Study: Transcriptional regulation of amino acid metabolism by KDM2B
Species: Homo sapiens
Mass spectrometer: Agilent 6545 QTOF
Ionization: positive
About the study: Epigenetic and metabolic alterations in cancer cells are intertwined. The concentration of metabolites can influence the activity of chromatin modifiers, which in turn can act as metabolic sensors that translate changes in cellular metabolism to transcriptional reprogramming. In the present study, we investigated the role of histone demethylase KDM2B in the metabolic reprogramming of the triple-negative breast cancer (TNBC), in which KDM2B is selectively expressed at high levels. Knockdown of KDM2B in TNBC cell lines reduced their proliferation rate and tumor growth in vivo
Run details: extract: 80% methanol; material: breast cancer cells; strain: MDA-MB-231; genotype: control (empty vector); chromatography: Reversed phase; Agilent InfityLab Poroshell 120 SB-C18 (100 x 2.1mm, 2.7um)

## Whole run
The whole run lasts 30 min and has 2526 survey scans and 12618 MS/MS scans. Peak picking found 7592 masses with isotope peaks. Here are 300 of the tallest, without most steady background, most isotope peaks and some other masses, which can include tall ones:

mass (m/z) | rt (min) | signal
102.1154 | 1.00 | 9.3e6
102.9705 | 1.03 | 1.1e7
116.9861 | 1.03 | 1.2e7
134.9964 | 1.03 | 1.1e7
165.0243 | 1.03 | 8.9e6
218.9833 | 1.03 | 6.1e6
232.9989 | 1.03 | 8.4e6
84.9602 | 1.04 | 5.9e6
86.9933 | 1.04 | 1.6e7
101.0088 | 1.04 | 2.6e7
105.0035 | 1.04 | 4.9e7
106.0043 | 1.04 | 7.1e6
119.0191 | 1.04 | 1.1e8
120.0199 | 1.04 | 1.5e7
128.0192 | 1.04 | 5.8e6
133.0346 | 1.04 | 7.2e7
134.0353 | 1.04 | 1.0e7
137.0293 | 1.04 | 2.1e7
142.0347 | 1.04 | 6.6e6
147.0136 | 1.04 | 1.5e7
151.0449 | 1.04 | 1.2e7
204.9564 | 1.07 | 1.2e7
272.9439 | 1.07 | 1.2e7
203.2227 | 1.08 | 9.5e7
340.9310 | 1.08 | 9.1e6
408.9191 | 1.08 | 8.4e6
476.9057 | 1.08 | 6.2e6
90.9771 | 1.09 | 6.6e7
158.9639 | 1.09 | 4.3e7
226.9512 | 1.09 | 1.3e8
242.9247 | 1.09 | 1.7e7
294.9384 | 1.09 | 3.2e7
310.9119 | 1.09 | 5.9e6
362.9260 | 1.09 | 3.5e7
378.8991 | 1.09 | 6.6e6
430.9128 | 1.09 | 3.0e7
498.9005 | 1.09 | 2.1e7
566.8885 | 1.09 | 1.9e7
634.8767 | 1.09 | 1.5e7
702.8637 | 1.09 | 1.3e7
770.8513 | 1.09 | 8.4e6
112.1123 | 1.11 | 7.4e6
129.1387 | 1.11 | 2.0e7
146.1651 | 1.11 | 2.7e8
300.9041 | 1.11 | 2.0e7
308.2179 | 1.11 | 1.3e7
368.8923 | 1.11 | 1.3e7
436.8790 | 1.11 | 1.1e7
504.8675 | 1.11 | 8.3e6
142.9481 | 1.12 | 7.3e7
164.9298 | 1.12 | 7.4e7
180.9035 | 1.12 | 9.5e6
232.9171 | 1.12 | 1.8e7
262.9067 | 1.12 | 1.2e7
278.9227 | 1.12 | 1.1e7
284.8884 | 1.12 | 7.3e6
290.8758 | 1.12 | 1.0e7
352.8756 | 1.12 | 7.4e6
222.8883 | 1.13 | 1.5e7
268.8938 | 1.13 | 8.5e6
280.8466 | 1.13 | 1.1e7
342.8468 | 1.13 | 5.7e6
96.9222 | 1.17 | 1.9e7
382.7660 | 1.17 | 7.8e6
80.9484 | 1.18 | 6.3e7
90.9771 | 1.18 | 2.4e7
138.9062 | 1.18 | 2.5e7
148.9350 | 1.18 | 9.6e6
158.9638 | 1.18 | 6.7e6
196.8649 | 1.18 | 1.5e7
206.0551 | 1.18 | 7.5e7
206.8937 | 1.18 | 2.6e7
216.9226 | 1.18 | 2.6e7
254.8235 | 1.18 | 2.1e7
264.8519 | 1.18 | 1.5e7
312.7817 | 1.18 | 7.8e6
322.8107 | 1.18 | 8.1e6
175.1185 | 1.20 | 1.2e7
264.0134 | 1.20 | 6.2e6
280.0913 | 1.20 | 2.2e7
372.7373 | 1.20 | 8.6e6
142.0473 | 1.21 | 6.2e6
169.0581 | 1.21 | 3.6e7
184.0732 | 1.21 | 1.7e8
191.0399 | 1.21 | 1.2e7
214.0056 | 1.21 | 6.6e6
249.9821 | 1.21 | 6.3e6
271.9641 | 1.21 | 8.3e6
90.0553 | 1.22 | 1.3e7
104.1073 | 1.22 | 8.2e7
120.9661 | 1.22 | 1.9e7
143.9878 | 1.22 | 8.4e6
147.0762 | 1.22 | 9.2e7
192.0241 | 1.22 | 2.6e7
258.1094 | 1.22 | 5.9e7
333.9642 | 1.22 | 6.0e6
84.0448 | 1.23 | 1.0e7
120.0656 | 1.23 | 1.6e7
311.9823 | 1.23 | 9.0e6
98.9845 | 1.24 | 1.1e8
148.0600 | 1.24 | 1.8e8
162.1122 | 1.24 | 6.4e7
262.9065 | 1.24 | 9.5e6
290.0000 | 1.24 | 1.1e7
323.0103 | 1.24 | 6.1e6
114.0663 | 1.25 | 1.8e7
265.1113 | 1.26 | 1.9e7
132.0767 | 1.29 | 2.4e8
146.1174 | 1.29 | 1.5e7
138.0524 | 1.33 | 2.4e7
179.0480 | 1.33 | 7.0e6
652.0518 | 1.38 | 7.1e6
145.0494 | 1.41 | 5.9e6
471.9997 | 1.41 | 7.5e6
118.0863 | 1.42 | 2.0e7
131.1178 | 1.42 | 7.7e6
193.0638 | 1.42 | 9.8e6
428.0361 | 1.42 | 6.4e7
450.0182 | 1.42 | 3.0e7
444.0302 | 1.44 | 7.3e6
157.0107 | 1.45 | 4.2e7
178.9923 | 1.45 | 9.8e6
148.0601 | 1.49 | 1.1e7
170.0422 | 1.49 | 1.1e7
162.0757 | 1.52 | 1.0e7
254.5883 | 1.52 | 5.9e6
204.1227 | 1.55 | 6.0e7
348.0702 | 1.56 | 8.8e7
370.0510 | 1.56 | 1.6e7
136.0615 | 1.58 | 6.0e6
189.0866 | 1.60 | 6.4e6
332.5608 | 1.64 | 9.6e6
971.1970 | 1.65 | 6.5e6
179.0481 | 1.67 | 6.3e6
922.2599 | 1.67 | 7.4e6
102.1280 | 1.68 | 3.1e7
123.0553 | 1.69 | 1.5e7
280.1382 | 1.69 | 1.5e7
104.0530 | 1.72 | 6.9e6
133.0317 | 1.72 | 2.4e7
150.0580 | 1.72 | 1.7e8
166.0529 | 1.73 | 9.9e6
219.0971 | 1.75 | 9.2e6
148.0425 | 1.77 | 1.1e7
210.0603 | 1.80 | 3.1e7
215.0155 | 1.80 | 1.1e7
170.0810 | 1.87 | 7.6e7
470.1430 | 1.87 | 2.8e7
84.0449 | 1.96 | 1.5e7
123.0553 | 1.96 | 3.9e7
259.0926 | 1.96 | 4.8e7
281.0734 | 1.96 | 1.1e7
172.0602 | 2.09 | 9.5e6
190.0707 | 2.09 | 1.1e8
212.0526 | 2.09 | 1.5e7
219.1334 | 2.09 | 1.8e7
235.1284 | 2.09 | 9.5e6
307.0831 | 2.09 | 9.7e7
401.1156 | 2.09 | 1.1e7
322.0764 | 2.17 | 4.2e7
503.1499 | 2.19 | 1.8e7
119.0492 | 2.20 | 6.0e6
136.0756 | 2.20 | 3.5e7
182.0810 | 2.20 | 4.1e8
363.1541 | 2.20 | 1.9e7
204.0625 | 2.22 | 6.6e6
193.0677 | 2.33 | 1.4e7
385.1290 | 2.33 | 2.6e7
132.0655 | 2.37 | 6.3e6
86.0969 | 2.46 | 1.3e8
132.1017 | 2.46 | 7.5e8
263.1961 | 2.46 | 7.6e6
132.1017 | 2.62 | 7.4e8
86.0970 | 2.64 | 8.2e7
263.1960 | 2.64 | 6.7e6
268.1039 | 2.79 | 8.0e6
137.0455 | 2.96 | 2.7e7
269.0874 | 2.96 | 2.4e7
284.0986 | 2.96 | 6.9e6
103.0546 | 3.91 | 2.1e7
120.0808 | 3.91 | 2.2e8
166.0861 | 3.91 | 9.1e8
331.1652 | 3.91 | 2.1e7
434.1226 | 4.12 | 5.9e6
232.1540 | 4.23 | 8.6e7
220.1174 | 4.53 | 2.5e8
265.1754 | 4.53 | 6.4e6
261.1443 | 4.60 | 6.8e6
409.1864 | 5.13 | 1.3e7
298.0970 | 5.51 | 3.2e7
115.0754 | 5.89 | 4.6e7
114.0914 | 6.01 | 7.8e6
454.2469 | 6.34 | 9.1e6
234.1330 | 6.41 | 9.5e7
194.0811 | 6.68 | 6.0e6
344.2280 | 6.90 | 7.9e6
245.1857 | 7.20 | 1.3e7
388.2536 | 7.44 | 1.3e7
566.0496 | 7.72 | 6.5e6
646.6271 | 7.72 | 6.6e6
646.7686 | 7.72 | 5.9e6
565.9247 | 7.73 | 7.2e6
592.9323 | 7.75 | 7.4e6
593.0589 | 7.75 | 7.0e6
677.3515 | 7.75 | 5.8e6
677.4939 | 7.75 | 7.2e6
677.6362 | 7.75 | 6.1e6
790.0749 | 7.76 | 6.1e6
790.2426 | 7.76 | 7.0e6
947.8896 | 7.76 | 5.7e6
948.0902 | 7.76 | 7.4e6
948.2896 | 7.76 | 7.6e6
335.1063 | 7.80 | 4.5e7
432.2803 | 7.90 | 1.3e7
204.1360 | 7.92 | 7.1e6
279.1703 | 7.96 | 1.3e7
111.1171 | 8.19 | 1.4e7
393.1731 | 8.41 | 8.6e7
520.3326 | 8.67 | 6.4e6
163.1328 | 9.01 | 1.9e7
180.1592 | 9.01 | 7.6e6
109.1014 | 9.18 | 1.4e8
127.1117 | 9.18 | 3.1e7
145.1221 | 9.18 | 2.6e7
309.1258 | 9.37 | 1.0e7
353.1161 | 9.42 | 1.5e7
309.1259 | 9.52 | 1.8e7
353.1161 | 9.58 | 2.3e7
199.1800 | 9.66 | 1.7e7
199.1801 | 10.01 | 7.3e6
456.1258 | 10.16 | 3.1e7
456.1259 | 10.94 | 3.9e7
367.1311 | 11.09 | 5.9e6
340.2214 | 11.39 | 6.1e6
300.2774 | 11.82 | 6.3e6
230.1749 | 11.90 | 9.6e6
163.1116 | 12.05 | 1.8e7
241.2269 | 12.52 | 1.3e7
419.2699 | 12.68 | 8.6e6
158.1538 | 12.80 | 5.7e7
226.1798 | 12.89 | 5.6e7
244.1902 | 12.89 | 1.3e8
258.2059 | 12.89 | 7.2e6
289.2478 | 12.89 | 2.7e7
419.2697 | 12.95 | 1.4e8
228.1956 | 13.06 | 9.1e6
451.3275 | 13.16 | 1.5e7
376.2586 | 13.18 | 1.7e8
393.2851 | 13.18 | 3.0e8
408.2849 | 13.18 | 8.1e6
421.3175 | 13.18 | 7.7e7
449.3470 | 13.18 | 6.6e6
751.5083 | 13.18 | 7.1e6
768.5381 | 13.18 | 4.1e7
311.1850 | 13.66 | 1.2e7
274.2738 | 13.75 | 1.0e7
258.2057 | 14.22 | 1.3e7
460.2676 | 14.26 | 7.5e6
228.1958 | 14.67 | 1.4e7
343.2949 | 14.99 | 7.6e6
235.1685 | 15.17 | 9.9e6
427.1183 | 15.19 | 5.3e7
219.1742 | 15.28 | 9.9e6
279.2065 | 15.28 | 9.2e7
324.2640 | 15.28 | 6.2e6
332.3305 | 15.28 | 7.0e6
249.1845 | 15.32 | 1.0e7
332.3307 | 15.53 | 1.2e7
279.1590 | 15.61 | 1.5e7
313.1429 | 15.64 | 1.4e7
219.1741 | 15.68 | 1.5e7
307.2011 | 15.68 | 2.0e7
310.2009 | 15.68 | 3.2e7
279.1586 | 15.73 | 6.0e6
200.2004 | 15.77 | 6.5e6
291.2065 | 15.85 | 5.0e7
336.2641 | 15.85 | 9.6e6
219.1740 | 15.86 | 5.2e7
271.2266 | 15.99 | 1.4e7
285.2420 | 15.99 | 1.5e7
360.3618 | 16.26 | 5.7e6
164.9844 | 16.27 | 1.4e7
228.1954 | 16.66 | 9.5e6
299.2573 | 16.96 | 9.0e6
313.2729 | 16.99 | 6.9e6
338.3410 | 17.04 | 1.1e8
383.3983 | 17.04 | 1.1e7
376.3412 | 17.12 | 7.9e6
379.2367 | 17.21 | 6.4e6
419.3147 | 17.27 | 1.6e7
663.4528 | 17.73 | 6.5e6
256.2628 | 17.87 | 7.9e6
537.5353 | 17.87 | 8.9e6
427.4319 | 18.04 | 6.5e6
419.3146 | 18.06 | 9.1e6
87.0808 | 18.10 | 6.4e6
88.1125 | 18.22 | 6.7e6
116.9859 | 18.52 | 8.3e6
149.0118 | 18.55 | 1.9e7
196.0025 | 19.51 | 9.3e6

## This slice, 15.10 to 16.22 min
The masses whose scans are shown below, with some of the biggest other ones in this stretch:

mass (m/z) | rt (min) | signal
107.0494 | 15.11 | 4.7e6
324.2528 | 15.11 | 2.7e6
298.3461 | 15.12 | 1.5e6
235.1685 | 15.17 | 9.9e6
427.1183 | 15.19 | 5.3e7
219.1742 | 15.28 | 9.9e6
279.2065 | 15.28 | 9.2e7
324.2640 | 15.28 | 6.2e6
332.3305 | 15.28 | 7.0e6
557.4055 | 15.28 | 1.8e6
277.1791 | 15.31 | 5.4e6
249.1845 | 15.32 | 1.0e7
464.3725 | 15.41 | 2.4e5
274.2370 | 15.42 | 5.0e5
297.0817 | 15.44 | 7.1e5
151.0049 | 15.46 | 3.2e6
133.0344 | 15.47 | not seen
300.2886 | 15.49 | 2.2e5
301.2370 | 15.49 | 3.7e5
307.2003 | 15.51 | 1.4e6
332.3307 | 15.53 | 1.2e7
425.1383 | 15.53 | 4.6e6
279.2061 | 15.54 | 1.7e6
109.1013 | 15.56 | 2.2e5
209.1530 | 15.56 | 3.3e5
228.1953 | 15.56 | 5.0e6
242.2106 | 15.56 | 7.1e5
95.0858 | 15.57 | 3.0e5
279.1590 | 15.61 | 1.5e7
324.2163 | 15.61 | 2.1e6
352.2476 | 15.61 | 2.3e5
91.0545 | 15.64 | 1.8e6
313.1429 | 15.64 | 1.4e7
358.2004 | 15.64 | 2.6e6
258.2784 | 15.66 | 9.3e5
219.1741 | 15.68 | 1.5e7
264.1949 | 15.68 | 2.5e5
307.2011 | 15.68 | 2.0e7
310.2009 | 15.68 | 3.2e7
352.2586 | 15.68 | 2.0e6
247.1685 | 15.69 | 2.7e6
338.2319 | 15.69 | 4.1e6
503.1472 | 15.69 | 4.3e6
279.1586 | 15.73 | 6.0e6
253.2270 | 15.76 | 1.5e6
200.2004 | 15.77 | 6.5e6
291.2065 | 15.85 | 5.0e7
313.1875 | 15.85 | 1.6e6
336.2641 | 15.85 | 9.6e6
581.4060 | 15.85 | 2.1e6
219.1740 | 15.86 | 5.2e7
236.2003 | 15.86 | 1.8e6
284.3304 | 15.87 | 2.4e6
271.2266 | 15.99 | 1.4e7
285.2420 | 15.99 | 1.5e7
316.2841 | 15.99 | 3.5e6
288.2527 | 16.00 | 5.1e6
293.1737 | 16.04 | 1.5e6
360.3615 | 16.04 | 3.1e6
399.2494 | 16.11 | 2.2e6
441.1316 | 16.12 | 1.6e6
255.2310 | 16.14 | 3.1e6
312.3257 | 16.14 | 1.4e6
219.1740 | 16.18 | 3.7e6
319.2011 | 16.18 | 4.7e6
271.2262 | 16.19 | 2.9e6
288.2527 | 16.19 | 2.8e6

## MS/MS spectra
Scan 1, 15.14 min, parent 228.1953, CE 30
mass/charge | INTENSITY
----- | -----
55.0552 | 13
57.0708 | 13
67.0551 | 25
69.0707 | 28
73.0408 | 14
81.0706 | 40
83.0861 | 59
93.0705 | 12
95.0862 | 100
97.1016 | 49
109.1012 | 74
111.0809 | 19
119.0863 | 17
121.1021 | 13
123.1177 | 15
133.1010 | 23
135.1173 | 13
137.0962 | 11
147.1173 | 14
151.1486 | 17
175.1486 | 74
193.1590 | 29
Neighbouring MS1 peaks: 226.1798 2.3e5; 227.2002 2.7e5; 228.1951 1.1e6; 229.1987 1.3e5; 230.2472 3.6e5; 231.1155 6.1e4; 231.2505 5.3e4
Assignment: The ion is C13H26NO2+. (p = 1.00). Likely class: Fatty Acyls.
Annotated peaks:
- 193.1590 C13H21O+ loss of H2O + NH3
- 175.1486 C13H19+ loss of 2 H2O + NH3
- 151.1486 C11H19+ loss of C2H7NO2
- 147.1173 C11H15+
- 135.1173 C10H15+
- 133.1010 C10H13+
- 123.1177 C9H15+
- 121.1021 C9H13+
- 119.0863 C9H11+
- 111.0809 C7H11O+
- 109.1012 C8H13+
- 97.1016 C7H13+
- 95.0862 C7H11+
- 93.0705 C7H9+
- 83.0861 C6H11+
- 81.0706 C6H9+
- 69.0707 C5H9+
- 67.0551 C5H7+
- 57.0708 C4H9+
- 55.0552 C4H7+

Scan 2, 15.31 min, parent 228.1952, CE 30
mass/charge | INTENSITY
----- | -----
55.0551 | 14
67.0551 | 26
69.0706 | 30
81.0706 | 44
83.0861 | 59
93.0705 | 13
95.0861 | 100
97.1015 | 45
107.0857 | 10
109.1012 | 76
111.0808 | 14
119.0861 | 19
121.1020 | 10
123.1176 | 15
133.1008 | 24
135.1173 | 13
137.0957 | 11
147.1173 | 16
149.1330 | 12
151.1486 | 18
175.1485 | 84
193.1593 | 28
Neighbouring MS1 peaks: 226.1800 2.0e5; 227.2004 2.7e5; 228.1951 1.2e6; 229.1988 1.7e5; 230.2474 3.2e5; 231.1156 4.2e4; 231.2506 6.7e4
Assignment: The ion is C13H26NO2+. (p = 1.00). Likely class: Fatty Acyls.
Annotated peaks:
- 193.1593 C13H21O+ loss of H2O + NH3
- 175.1485 C13H19+ loss of 2 H2O + NH3
- 151.1486 C11H19+ loss of C2H7NO2
- 149.1330 C11H17+
- 147.1173 C11H15+
- 135.1173 C10H15+
- 133.1008 C10H13+
- 123.1176 C9H15+
- 121.1020 C9H13+
- 119.0861 C9H11+
- 111.0808 C7H11O+
- 109.1012 C8H13+
- 107.0857 C8H11+
- 97.1015 C7H13+
- 95.0861 C7H11+
- 93.0705 C7H9+
- 83.0861 C6H11+
- 81.0706 C6H9+
- 69.0706 C5H9+
- 67.0551 C5H7+
- 55.0551 C4H7+

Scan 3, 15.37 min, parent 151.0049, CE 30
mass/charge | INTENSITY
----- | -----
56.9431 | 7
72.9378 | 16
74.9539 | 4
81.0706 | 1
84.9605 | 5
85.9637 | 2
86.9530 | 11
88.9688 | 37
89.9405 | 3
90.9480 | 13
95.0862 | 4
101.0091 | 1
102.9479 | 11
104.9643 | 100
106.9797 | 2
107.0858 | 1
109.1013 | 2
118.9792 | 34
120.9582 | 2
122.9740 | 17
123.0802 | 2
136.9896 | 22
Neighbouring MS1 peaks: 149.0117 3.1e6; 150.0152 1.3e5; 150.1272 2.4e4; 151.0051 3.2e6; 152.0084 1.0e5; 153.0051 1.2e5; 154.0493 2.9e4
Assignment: Likely inorganic or metal-containing ion. (p = 0.80)

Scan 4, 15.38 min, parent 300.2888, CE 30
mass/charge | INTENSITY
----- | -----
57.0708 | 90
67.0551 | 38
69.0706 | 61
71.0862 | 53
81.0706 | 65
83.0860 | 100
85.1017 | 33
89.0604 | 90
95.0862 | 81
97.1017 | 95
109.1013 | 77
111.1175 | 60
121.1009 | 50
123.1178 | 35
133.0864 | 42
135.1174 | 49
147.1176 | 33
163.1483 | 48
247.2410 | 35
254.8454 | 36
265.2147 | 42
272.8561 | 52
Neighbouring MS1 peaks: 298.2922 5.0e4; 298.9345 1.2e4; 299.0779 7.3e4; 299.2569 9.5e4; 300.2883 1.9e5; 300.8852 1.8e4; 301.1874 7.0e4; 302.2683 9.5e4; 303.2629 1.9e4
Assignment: The ion is C18H38NO2+. (p = 1.00).
Annotated peaks:
- 163.1483 C12H19+
- 147.1176 C11H15+
- 135.1174 C10H15+
- 123.1178 C9H15+
- 121.1009 C9H13+
- 111.1175 C8H15+
- 109.1013 C8H13+
- 97.1017 C7H13+
- 95.0862 C7H11+
- 85.1017 C6H13+
- 83.0860 C6H11+
- 81.0706 C6H9+
- 71.0862 C5H11+
- 69.0706 C5H9+
- 67.0551 C5H7+
- 57.0708 C4H9+

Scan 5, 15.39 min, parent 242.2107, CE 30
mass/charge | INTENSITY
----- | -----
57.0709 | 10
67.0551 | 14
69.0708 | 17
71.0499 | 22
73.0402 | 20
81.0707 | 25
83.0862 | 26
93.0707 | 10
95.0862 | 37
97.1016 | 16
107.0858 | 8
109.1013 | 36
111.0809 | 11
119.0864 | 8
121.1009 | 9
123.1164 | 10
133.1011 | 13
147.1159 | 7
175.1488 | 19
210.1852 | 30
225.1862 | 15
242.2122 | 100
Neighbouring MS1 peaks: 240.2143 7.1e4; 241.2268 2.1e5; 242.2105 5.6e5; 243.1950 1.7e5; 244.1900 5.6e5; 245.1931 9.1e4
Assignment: Ion C14H28NO2+, likely [M+H]+ of C14H27NO2; structure open. (p = 0.75).
Ranked candidates for C14H27NO2 [M+H]+:
- 33% methyl (Z)-13-aminotridec-8-enoate, COC(=O)CCCCCCC=CCCCCN
- 67% none of these
Annotated peaks:
- 242.2122 C14H28NO2+ precursor
- 225.1862 C14H25O2+ loss of NH3
- 210.1852 C13H24NO+ loss of CH4O
- 175.1488 C13H19+
- 133.1011 C10H13+
- 123.1164 C9H15+
- 121.1009 C9H13+
- 119.0864 C9H11+
- 111.0809 C7H11O+
- 109.1013 C8H13+
- 107.0858 C8H11+
- 97.1016 C7H13+
- 95.0862 C7H11+
- 93.0707 C7H9+
- 83.0862 C6H11+
- 81.0707 C6H9+
- 71.0499 C4H7O+
- 69.0708 C5H9+
- 67.0551 C5H7+
- 57.0709 C4H9+

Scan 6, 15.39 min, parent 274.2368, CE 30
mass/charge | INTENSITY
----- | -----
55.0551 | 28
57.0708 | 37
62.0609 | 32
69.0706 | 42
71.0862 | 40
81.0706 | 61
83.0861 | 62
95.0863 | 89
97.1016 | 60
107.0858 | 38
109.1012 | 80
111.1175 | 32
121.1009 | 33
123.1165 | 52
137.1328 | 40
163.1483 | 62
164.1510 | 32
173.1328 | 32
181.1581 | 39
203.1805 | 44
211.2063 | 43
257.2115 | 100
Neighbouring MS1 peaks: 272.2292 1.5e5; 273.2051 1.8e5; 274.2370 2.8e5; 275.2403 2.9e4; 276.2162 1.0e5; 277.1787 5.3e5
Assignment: The ion is C15H32NO3+. (p = 0.99).
Annotated peaks:
- 257.2115 C15H29O3+ loss of NH3
- 211.2063 C14H27O+ loss of CH5NO2
- 203.1805 C15H23+
- 163.1483 C12H19+
- 137.1328 C10H17+
- 123.1165 C9H15+
- 121.1009 C9H13+
- 111.1175 C8H15+
- 109.1012 C8H13+
- 107.0858 C8H11+
- 97.1016 C7H13+
- 95.0863 C7H11+
- 83.0861 C6H11+
- 81.0706 C6H9+
- 71.0862 C5H11+
- 69.0706 C5H9+
- 57.0708 C4H9+
- 55.0551 C4H7+

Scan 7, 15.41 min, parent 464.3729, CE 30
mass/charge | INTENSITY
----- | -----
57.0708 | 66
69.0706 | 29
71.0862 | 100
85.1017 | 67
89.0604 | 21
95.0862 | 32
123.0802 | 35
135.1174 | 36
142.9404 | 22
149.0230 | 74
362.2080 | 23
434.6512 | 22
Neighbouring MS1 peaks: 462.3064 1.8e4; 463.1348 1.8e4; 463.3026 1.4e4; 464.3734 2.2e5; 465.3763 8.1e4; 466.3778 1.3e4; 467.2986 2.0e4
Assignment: The ion is C28H50NO4+. (p = 1.00).
Annotated peaks:
- 149.0230 C8H5O3+
- 135.1174 C10H15+
- 123.0802 C8H11O+
- 95.0862 C7H11+
- 85.1017 C6H13+
- 71.0862 C5H11+
- 69.0706 C5H9+
- 57.0708 C4H9+

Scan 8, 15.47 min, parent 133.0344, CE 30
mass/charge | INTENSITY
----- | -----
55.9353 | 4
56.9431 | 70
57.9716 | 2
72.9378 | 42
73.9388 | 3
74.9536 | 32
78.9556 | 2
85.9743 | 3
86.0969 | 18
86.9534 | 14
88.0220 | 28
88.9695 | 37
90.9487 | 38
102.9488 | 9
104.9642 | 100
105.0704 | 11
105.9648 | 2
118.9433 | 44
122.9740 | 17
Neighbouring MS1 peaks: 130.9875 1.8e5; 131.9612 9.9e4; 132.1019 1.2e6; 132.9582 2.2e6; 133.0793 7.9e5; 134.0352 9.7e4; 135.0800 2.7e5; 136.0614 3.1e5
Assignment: Likely inorganic or metal-containing ion. (p = 0.80)

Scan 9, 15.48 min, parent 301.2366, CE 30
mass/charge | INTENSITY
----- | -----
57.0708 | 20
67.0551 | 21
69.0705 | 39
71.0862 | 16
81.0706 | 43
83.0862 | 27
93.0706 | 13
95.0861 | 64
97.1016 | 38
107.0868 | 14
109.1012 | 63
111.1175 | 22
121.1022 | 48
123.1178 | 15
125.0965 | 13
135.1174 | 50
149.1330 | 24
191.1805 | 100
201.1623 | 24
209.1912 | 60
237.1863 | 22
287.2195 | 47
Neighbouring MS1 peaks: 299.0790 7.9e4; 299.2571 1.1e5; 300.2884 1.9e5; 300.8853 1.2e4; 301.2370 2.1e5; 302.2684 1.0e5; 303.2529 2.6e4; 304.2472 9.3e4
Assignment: Level 3: related to MG 18:1, with -C4H8 (-56.0626 Da). That gives C17H32O4 ([M+H]+). The scaffold is a hypothesis.
Annotated peaks:
- 209.1912 C14H25O+ loss of C3H8O3
- 191.1805 C14H23+
- 149.1330 C11H17+
- 135.1174 C10H15+
- 125.0965 C8H13O+
- 123.1178 C9H15+
- 121.1022 C9H13+
- 111.1175 C8H15+
- 109.1012 C8H13+
- 107.0868 C8H11+
- 97.1016 C7H13+
- 95.0861 C7H11+
- 93.0706 C7H9+
- 83.0862 C6H11+
- 81.0706 C6H9+
- 71.0862 C5H11+
- 69.0705 C5H9+
- 67.0551 C5H7+
- 57.0708 C4H9+

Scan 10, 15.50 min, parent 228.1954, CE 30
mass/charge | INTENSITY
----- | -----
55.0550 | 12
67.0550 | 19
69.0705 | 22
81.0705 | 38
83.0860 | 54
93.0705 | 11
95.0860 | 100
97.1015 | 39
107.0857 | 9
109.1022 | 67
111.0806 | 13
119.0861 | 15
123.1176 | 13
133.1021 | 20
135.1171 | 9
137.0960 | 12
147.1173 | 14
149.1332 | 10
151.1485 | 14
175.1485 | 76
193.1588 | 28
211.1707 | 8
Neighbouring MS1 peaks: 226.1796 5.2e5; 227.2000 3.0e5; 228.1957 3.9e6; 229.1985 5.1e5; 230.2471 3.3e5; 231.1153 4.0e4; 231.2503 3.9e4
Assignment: The ion is C13H26NO2+. (p = 1.00). Likely class: Fatty Acyls.
Annotated peaks:
- 211.1707 C13H23O2+ loss of NH3
- 193.1588 C13H21O+ loss of H2O + NH3
- 175.1485 C13H19+ loss of 2 H2O + NH3
- 151.1485 C11H19+ loss of C2H7NO2
- 149.1332 C11H17+
- 147.1173 C11H15+
- 135.1171 C10H15+
- 133.1021 C10H13+
- 123.1176 C9H15+
- 119.0861 C9H11+
- 111.0806 C7H11O+
- 109.1022 C8H13+
- 107.0857 C8H11+
- 97.1015 C7H13+
- 95.0860 C7H11+
- 93.0705 C7H9+
- 83.0860 C6H11+
- 81.0705 C6H9+
- 69.0705 C5H9+
- 67.0550 C5H7+
- 55.0550 C4H7+

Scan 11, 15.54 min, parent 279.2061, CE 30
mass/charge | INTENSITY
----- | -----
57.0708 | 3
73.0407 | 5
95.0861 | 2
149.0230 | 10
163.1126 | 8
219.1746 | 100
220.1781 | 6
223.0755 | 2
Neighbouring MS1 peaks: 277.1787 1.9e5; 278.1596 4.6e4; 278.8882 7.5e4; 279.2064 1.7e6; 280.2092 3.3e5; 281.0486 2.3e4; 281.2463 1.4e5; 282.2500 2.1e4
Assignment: Ion C16H27N2O2+, likely [M+H]+ of C16H26N2O2; structure open. (p = 0.97). Likely class: Benzene and substituted derivatives.
Annotated peaks:
- 219.1746 C15H23O+ loss of CH4N2O
- 163.1126 C11H15O+
- 73.0407 C2H5N2O+

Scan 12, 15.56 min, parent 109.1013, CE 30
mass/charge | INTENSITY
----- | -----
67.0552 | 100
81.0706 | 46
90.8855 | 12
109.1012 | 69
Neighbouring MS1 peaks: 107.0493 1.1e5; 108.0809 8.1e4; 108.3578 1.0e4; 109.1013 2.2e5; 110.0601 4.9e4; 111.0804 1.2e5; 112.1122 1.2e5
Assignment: The ion is C8H13+. (p = 1.00).
Annotated peaks:
- 109.1012 C8H13+ precursor
- 81.0706 C6H9+ loss of C2H4
- 67.0552 C5H7+ loss of C3H6

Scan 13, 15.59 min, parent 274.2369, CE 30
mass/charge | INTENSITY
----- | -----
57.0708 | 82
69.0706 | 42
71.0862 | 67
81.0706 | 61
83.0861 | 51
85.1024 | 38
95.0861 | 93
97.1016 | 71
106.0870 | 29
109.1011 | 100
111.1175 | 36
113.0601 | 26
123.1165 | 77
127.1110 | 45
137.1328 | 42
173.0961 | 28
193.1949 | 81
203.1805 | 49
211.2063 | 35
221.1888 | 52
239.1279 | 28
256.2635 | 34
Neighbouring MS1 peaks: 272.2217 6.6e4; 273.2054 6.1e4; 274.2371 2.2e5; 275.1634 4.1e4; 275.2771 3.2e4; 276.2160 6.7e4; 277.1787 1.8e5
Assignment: The ion is C15H32NO3+. (p = 0.99).
Annotated peaks:
- 211.2063 C14H27O+ loss of CH5NO2
- 203.1805 C15H23+
- 193.1949 C14H25+
- 137.1328 C10H17+
- 123.1165 C9H15+
- 113.0601 C6H9O2+
- 111.1175 C8H15+
- 109.1011 C8H13+
- 97.1016 C7H13+
- 95.0861 C7H11+
- 85.1024 C6H13+
- 83.0861 C6H11+
- 81.0706 C6H9+
- 71.0862 C5H11+
- 69.0706 C5H9+
- 57.0708 C4H9+

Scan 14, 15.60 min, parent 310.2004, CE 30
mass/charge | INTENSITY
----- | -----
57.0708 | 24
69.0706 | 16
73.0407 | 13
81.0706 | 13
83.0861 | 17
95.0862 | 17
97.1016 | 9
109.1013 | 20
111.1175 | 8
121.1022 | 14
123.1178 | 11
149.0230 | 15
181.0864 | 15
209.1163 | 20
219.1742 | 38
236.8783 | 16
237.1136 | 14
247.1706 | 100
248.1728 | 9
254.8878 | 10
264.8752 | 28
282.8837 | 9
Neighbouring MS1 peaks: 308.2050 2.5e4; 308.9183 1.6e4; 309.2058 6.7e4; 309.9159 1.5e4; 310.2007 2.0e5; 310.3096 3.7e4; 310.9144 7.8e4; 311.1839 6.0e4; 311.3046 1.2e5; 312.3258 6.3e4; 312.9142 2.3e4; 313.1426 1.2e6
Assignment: Ion C17H28NO4+, likely [M+NH4]+ of C17H24O4; structure open. (p = 0.91).
Annotated peaks:
- 247.1706 C16H23O2+ loss of CH5NO2
- 237.1136 C13H17O4+ loss of C4H11N
- 219.1742 C15H23O+ loss of C2H5NO3
- 181.0864 C10H13O3+
- 149.0230 C8H5O3+
- 123.1178 C9H15+
- 121.1022 C9H13+
- 111.1175 C8H15+
- 109.1013 C8H13+
- 97.1016 C7H13+
- 95.0862 C7H11+
- 83.0861 C6H11+
- 81.0706 C6H9+
- 69.0706 C5H9+
- 57.0708 C4H9+

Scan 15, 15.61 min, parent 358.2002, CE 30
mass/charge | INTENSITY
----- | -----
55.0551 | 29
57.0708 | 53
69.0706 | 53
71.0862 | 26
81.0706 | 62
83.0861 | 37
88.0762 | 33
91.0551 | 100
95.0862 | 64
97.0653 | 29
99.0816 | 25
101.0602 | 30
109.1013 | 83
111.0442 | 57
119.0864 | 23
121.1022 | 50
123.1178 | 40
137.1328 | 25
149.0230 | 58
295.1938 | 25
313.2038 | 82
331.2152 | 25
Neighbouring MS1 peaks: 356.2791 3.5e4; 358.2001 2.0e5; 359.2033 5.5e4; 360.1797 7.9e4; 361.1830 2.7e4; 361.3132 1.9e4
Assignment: The ion is C21H28NO4+. (p = 0.98).
Annotated peaks:
- 313.2038 C20H27NO2+•
- 295.1938 C20H25NO+•
- 149.0230 C8H5O3+
- 137.1328 C10H17+
- 123.1178 C9H15+
- 121.1022 C9H13+
- 119.0864 C9H11+
- 111.0442 C6H7O2+
- 109.1013 C8H13+
- 101.0602 C5H9O2+
- 99.0816 C6H11O+
- 97.0653 C6H9O+
- 95.0862 C7H11+
- 91.0551 C7H7+
- 83.0861 C6H11+
- 81.0706 C6H9+
- 71.0862 C5H11+
- 69.0706 C5H9+
- 57.0708 C4H9+
- 55.0551 C4H7+

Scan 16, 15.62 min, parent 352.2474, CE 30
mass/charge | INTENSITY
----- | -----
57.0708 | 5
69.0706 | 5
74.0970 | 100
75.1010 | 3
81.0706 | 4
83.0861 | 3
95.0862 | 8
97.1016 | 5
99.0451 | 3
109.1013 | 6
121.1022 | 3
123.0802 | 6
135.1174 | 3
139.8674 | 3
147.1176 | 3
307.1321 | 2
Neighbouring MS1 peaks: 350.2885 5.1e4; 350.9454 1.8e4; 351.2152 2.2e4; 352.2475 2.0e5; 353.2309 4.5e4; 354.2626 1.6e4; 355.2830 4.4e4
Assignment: The ion is C20H34NO4+. (p = 1.00).
Annotated peaks:
- 123.0802 C8H11O+
- 109.1013 C8H13+
- 97.1016 C7H13+
- 95.0862 C7H11+
- 74.0970 C4H12N+
- 69.0706 C5H9+
- 57.0708 C4H9+

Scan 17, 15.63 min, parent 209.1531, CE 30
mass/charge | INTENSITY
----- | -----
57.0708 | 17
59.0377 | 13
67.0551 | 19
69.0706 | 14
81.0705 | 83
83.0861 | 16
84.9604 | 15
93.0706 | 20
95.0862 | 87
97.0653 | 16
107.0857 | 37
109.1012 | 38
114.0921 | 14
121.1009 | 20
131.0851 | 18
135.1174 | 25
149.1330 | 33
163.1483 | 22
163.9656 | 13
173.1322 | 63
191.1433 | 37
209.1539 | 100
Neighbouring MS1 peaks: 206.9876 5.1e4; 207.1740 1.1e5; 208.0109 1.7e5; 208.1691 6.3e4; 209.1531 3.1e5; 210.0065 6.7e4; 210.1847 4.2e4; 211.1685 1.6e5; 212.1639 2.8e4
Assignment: The ion is C13H21O2+. (p = 1.00).
Annotated peaks:
- 209.1539 C13H21O2+ precursor
- 191.1433 C13H19O+ loss of H2O
- 173.1322 C13H17+ loss of 2 H2O
- 163.1483 C12H19+ loss of CH2O2
- 149.1330 C11H17+ loss of C2H4O2
- 135.1174 C10H15+ loss of C3H6O2
- 131.0851 C10H11+
- 121.1009 C9H13+ loss of C4H8O2
- 109.1012 C8H13+
- 107.0857 C8H11+
- 97.0653 C6H9O+
- 95.0862 C7H11+
- 93.0706 C7H9+
- 83.0861 C6H11+
- 81.0705 C6H9+
- 69.0706 C5H9+
- 67.0551 C5H7+
- 57.0708 C4H9+

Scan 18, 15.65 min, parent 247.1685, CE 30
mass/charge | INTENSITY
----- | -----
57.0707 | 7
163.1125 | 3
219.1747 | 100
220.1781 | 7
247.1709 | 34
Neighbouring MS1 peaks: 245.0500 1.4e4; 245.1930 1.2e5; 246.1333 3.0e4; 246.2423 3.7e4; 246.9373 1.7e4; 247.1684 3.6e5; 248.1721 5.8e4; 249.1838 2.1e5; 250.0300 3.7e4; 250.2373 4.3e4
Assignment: The ion is C16H23O2+. (p = 0.99).
Ranked candidates for C16H22O2 [M+H]+:
- 11% CC(C)(C)c1cc(C=O)c(C(C)(C)C)cc1C=O (in silico)
- 89% none of these
Annotated peaks:
- 247.1709 C16H23O2+ precursor
- 219.1747 C15H23O+ loss of CO
- 57.0707 C4H9+

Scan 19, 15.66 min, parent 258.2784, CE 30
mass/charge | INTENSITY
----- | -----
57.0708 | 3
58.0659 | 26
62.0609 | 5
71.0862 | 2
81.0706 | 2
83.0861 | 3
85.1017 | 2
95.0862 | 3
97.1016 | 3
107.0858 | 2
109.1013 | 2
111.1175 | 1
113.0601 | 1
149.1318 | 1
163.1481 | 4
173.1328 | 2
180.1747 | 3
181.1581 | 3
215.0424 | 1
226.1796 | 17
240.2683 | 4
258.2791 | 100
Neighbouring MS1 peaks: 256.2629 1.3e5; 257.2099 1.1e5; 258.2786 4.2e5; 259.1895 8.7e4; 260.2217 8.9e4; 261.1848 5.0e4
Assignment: The ion is C16H36NO+. (p = 0.93).
Annotated peaks:
- 258.2791 C16H36NO+ precursor
- 111.1175 C8H15+
- 109.1013 C8H13+
- 97.1016 C7H13+
- 95.0862 C7H11+
- 85.1017 C6H13+
- 83.0861 C6H11+
- 81.0706 C6H9+
- 71.0862 C5H11+
- 62.0609 C2H8NO+
- 58.0659 C3H8N+
- 57.0708 C4H9+

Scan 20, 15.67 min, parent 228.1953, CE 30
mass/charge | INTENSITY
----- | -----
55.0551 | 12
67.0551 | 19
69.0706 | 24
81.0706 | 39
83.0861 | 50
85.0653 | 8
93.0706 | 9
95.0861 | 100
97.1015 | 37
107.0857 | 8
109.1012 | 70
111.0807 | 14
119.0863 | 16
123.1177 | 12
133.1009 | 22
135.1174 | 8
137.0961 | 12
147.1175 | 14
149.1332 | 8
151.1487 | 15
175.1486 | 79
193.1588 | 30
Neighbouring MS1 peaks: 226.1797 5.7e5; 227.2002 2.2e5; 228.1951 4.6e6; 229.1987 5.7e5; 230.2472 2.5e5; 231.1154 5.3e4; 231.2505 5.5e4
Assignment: The ion is C13H26NO2+. (p = 1.00). Likely class: Fatty Acyls.
Annotated peaks:
- 193.1588 C13H21O+ loss of H2O + NH3
- 175.1486 C13H19+ loss of 2 H2O + NH3
- 151.1487 C11H19+ loss of C2H7NO2
- 149.1332 C11H17+
- 147.1175 C11H15+
- 135.1174 C10H15+
- 133.1009 C10H13+
- 123.1177 C9H15+
- 119.0863 C9H11+
- 111.0807 C7H11O+
- 109.1012 C8H13+
- 107.0857 C8H11+
- 97.1015 C7H13+
- 95.0861 C7H11+
- 93.0706 C7H9+
- 85.0653 C5H9O+
- 83.0861 C6H11+
- 81.0706 C6H9+
- 69.0706 C5H9+
- 67.0551 C5H7+
- 55.0551 C4H7+

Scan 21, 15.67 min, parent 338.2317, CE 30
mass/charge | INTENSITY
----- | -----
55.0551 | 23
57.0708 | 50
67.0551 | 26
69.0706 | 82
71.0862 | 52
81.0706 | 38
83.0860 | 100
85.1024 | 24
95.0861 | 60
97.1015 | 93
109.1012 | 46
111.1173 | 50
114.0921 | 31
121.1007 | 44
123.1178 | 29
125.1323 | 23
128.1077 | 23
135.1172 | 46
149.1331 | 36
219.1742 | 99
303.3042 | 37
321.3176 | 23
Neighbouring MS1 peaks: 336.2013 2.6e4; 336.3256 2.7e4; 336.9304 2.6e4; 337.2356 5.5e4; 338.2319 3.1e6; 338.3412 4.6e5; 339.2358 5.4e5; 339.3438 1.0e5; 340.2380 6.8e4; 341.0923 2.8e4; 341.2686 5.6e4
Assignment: The ion is C19H32NO4+. (p = 0.99).
Annotated peaks:
- 219.1742 C15H23O+
- 149.1331 C11H17+
- 135.1172 C10H15+
- 125.1323 C9H17+
- 123.1178 C9H15+
- 121.1007 C9H13+
- 111.1173 C8H15+
- 109.1012 C8H13+
- 97.1015 C7H13+
- 95.0861 C7H11+
- 85.1024 C6H13+
- 83.0860 C6H11+
- 81.0706 C6H9+
- 71.0862 C5H11+
- 69.0706 C5H9+
- 67.0551 C5H7+
- 57.0708 C4H9+
- 55.0551 C4H7+

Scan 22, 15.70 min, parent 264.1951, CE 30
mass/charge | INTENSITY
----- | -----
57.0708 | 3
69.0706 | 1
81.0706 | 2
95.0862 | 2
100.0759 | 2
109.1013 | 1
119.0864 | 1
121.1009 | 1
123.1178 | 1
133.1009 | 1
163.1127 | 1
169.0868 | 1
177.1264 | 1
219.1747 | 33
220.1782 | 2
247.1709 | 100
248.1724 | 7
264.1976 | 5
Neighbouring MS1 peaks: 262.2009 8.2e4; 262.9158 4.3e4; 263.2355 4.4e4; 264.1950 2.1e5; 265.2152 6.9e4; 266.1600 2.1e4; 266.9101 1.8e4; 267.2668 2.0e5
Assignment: Ion formula probably C16H26NO2+. (p = 0.68).
Annotated peaks:
- 264.1976 C16H26NO2+ precursor
- 247.1709 C16H23O2+ loss of NH3
- 219.1747 C15H23O+ loss of CH3NO

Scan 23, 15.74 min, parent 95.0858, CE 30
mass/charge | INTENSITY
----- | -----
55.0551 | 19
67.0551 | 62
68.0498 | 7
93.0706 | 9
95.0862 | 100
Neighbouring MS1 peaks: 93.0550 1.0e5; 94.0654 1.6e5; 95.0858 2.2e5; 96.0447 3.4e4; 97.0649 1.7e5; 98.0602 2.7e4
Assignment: The ion is C7H11+. (p = 0.99).
Annotated peaks:
- 95.0862 C7H11+ precursor
- 67.0551 C5H7+ loss of C2H4
- 55.0551 C4H7+ loss of C3H4

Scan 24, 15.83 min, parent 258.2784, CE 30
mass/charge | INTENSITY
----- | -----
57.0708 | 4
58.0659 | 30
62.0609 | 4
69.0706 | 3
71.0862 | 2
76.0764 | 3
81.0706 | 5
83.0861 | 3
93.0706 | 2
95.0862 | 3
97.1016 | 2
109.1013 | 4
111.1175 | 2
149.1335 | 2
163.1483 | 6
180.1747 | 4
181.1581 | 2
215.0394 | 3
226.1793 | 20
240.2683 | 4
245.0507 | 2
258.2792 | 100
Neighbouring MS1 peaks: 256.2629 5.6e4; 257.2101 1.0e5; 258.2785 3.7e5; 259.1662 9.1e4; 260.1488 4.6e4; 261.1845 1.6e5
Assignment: The ion is C16H36NO+. (p = 0.93).
Annotated peaks:
- 258.2792 C16H36NO+ precursor
- 111.1175 C8H15+
- 109.1013 C8H13+
- 97.1016 C7H13+
- 95.0862 C7H11+
- 83.0861 C6H11+
- 81.0706 C6H9+
- 76.0764 C3H10NO+
- 71.0862 C5H11+
- 69.0706 C5H9+
- 62.0609 C2H8NO+
- 58.0659 C3H8N+
- 57.0708 C4H9+

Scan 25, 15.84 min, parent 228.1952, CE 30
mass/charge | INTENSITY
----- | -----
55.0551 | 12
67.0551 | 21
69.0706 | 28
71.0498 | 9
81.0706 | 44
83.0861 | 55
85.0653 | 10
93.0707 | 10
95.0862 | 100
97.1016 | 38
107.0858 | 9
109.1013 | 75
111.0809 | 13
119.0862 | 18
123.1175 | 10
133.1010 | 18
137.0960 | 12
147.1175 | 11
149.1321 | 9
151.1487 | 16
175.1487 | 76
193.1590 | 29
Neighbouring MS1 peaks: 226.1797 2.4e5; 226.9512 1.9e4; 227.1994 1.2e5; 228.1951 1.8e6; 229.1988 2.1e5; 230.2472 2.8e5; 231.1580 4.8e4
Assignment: The ion is C13H26NO2+. (p = 1.00). Likely class: Fatty Acyls.
Annotated peaks:
- 193.1590 C13H21O+ loss of H2O + NH3
- 175.1487 C13H19+ loss of 2 H2O + NH3
- 151.1487 C11H19+ loss of C2H7NO2
- 149.1321 C11H17+
- 147.1175 C11H15+
- 133.1010 C10H13+
- 123.1175 C9H15+
- 119.0862 C9H11+
- 111.0809 C7H11O+
- 109.1013 C8H13+
- 107.0858 C8H11+
- 97.1016 C7H13+
- 95.0862 C7H11+
- 93.0707 C7H9+
- 85.0653 C5H9O+
- 83.0861 C6H11+
- 81.0706 C6H9+
- 71.0498 C4H7O+
- 69.0706 C5H9+
- 67.0551 C5H7+
- 55.0551 C4H7+

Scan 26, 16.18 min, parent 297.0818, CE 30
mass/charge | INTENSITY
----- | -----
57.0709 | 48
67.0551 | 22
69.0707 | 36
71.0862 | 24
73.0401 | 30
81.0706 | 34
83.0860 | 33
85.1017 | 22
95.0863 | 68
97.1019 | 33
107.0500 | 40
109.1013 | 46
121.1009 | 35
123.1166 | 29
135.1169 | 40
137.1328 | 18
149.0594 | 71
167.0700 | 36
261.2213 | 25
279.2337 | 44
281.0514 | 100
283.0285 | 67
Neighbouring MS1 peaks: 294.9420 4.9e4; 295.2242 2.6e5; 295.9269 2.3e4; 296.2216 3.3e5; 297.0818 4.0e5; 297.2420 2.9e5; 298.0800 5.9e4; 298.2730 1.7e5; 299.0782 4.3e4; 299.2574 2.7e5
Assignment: Fragments with one fitting formula: 107.0500 C7H7O+, 97.1019 C7H13+, 95.0863 C7H11+, 85.1017 C6H13+, 83.0860 C6H11+, 81.0706 C6H9+, 73.0401 C2H5N2O+, 71.0862 C5H11+. Formula: undetermined. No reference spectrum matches.

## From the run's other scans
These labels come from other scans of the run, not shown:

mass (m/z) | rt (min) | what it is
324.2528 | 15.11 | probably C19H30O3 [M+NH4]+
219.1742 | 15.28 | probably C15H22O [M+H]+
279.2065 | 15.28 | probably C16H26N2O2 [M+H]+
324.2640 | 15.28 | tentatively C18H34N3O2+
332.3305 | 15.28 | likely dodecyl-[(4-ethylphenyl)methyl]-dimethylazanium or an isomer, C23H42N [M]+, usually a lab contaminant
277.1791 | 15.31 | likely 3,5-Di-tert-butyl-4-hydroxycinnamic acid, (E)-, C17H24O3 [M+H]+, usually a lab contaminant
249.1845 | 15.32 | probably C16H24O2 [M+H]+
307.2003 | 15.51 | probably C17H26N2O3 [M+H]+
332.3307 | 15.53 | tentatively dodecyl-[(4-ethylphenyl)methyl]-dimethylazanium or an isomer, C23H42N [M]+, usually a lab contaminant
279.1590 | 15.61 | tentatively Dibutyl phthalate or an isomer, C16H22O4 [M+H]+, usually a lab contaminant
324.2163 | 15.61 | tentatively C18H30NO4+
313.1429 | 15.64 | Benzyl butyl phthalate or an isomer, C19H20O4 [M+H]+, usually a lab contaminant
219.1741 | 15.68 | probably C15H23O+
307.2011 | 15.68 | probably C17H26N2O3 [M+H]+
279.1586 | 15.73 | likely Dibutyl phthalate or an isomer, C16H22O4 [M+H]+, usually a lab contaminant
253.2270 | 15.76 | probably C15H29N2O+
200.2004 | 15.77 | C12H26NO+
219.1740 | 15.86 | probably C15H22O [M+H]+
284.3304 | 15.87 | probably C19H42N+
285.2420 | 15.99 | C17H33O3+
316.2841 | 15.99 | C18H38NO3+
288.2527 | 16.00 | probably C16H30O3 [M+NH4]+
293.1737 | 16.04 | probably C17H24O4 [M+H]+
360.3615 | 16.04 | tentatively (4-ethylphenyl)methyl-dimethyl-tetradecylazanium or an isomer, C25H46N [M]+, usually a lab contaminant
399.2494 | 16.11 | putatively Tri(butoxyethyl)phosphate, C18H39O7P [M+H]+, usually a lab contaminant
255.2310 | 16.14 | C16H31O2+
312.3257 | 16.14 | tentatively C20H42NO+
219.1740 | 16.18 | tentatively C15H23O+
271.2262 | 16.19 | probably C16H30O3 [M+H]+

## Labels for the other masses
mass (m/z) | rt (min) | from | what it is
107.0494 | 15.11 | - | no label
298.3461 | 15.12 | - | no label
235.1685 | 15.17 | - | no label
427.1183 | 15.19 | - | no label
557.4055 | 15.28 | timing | probably [2M+H]+ of the molecule that gives 279.2065 (C16H26N2O2)
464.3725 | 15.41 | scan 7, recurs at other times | C28H50NO4+ (perhaps background, or a peak's tail)
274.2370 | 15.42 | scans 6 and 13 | C15H32NO3+
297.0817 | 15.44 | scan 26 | no label
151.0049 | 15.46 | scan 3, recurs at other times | probably an inorganic or metal-containing ion (perhaps background, or a peak's tail)
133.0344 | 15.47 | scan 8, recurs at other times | probably an inorganic or metal-containing ion (not in the survey scan, so doubtful) (perhaps background, or a peak's tail)
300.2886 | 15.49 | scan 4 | C18H38NO2+
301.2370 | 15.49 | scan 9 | probably C17H32O4 [M+H]+
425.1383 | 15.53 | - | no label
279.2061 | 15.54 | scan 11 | probably C16H26N2O2 [M+H]+
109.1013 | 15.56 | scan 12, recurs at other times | C8H13+ (perhaps background, or a peak's tail)
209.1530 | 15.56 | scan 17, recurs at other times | C13H21O2+ (perhaps background, or a peak's tail)
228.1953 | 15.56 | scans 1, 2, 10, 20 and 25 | C13H26NO2+
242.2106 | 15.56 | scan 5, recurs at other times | probably C14H27NO2 [M+H]+ (perhaps background, or a peak's tail)
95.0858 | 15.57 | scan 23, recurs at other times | C7H11+ (perhaps background, or a peak's tail)
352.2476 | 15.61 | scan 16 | C20H34NO4+
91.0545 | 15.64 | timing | probably an in-source fragment of the molecule that gives 358.2004 (C21H28NO4+)
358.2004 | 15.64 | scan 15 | C21H28NO4+
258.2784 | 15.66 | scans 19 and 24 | C16H36NO+
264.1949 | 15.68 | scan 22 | tentatively C16H26NO2+
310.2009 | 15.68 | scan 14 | probably C17H24O4 [M+NH4]+
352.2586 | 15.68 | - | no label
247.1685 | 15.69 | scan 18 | C16H23O2+
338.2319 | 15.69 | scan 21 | C19H32NO4+
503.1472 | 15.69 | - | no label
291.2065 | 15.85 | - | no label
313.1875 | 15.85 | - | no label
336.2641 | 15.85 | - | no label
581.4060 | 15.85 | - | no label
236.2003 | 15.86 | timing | probably [M+NH4]+ of the molecule that gives 219.1740 (C15H22O)
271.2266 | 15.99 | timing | probably [M+H]+ of the molecule that gives 288.2527 (C16H30O3)
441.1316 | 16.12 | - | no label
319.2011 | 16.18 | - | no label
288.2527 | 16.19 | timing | probably [M+NH4]+ of the molecule that gives 271.2262 (C16H30O3)

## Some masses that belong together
- At 15.28 min, 2 masses probably come from one molecule, C16H26N2O2: 279.2065 [M+H]+ and 557.4055 [2M+H]+.
- At 15.86 min, 2 masses probably come from one molecule, C15H22O: 219.1740 [M+H]+ and 236.2003 [M+NH4]+.
- At 16.00 min, 2 masses probably come from one molecule, C16H30O3: 288.2527 [M+NH4]+ and 271.2266 [M+H]+.
- At 16.19 min, 2 masses probably come from one molecule, C16H30O3: 271.2262 [M+H]+ and 288.2527 [M+NH4]+.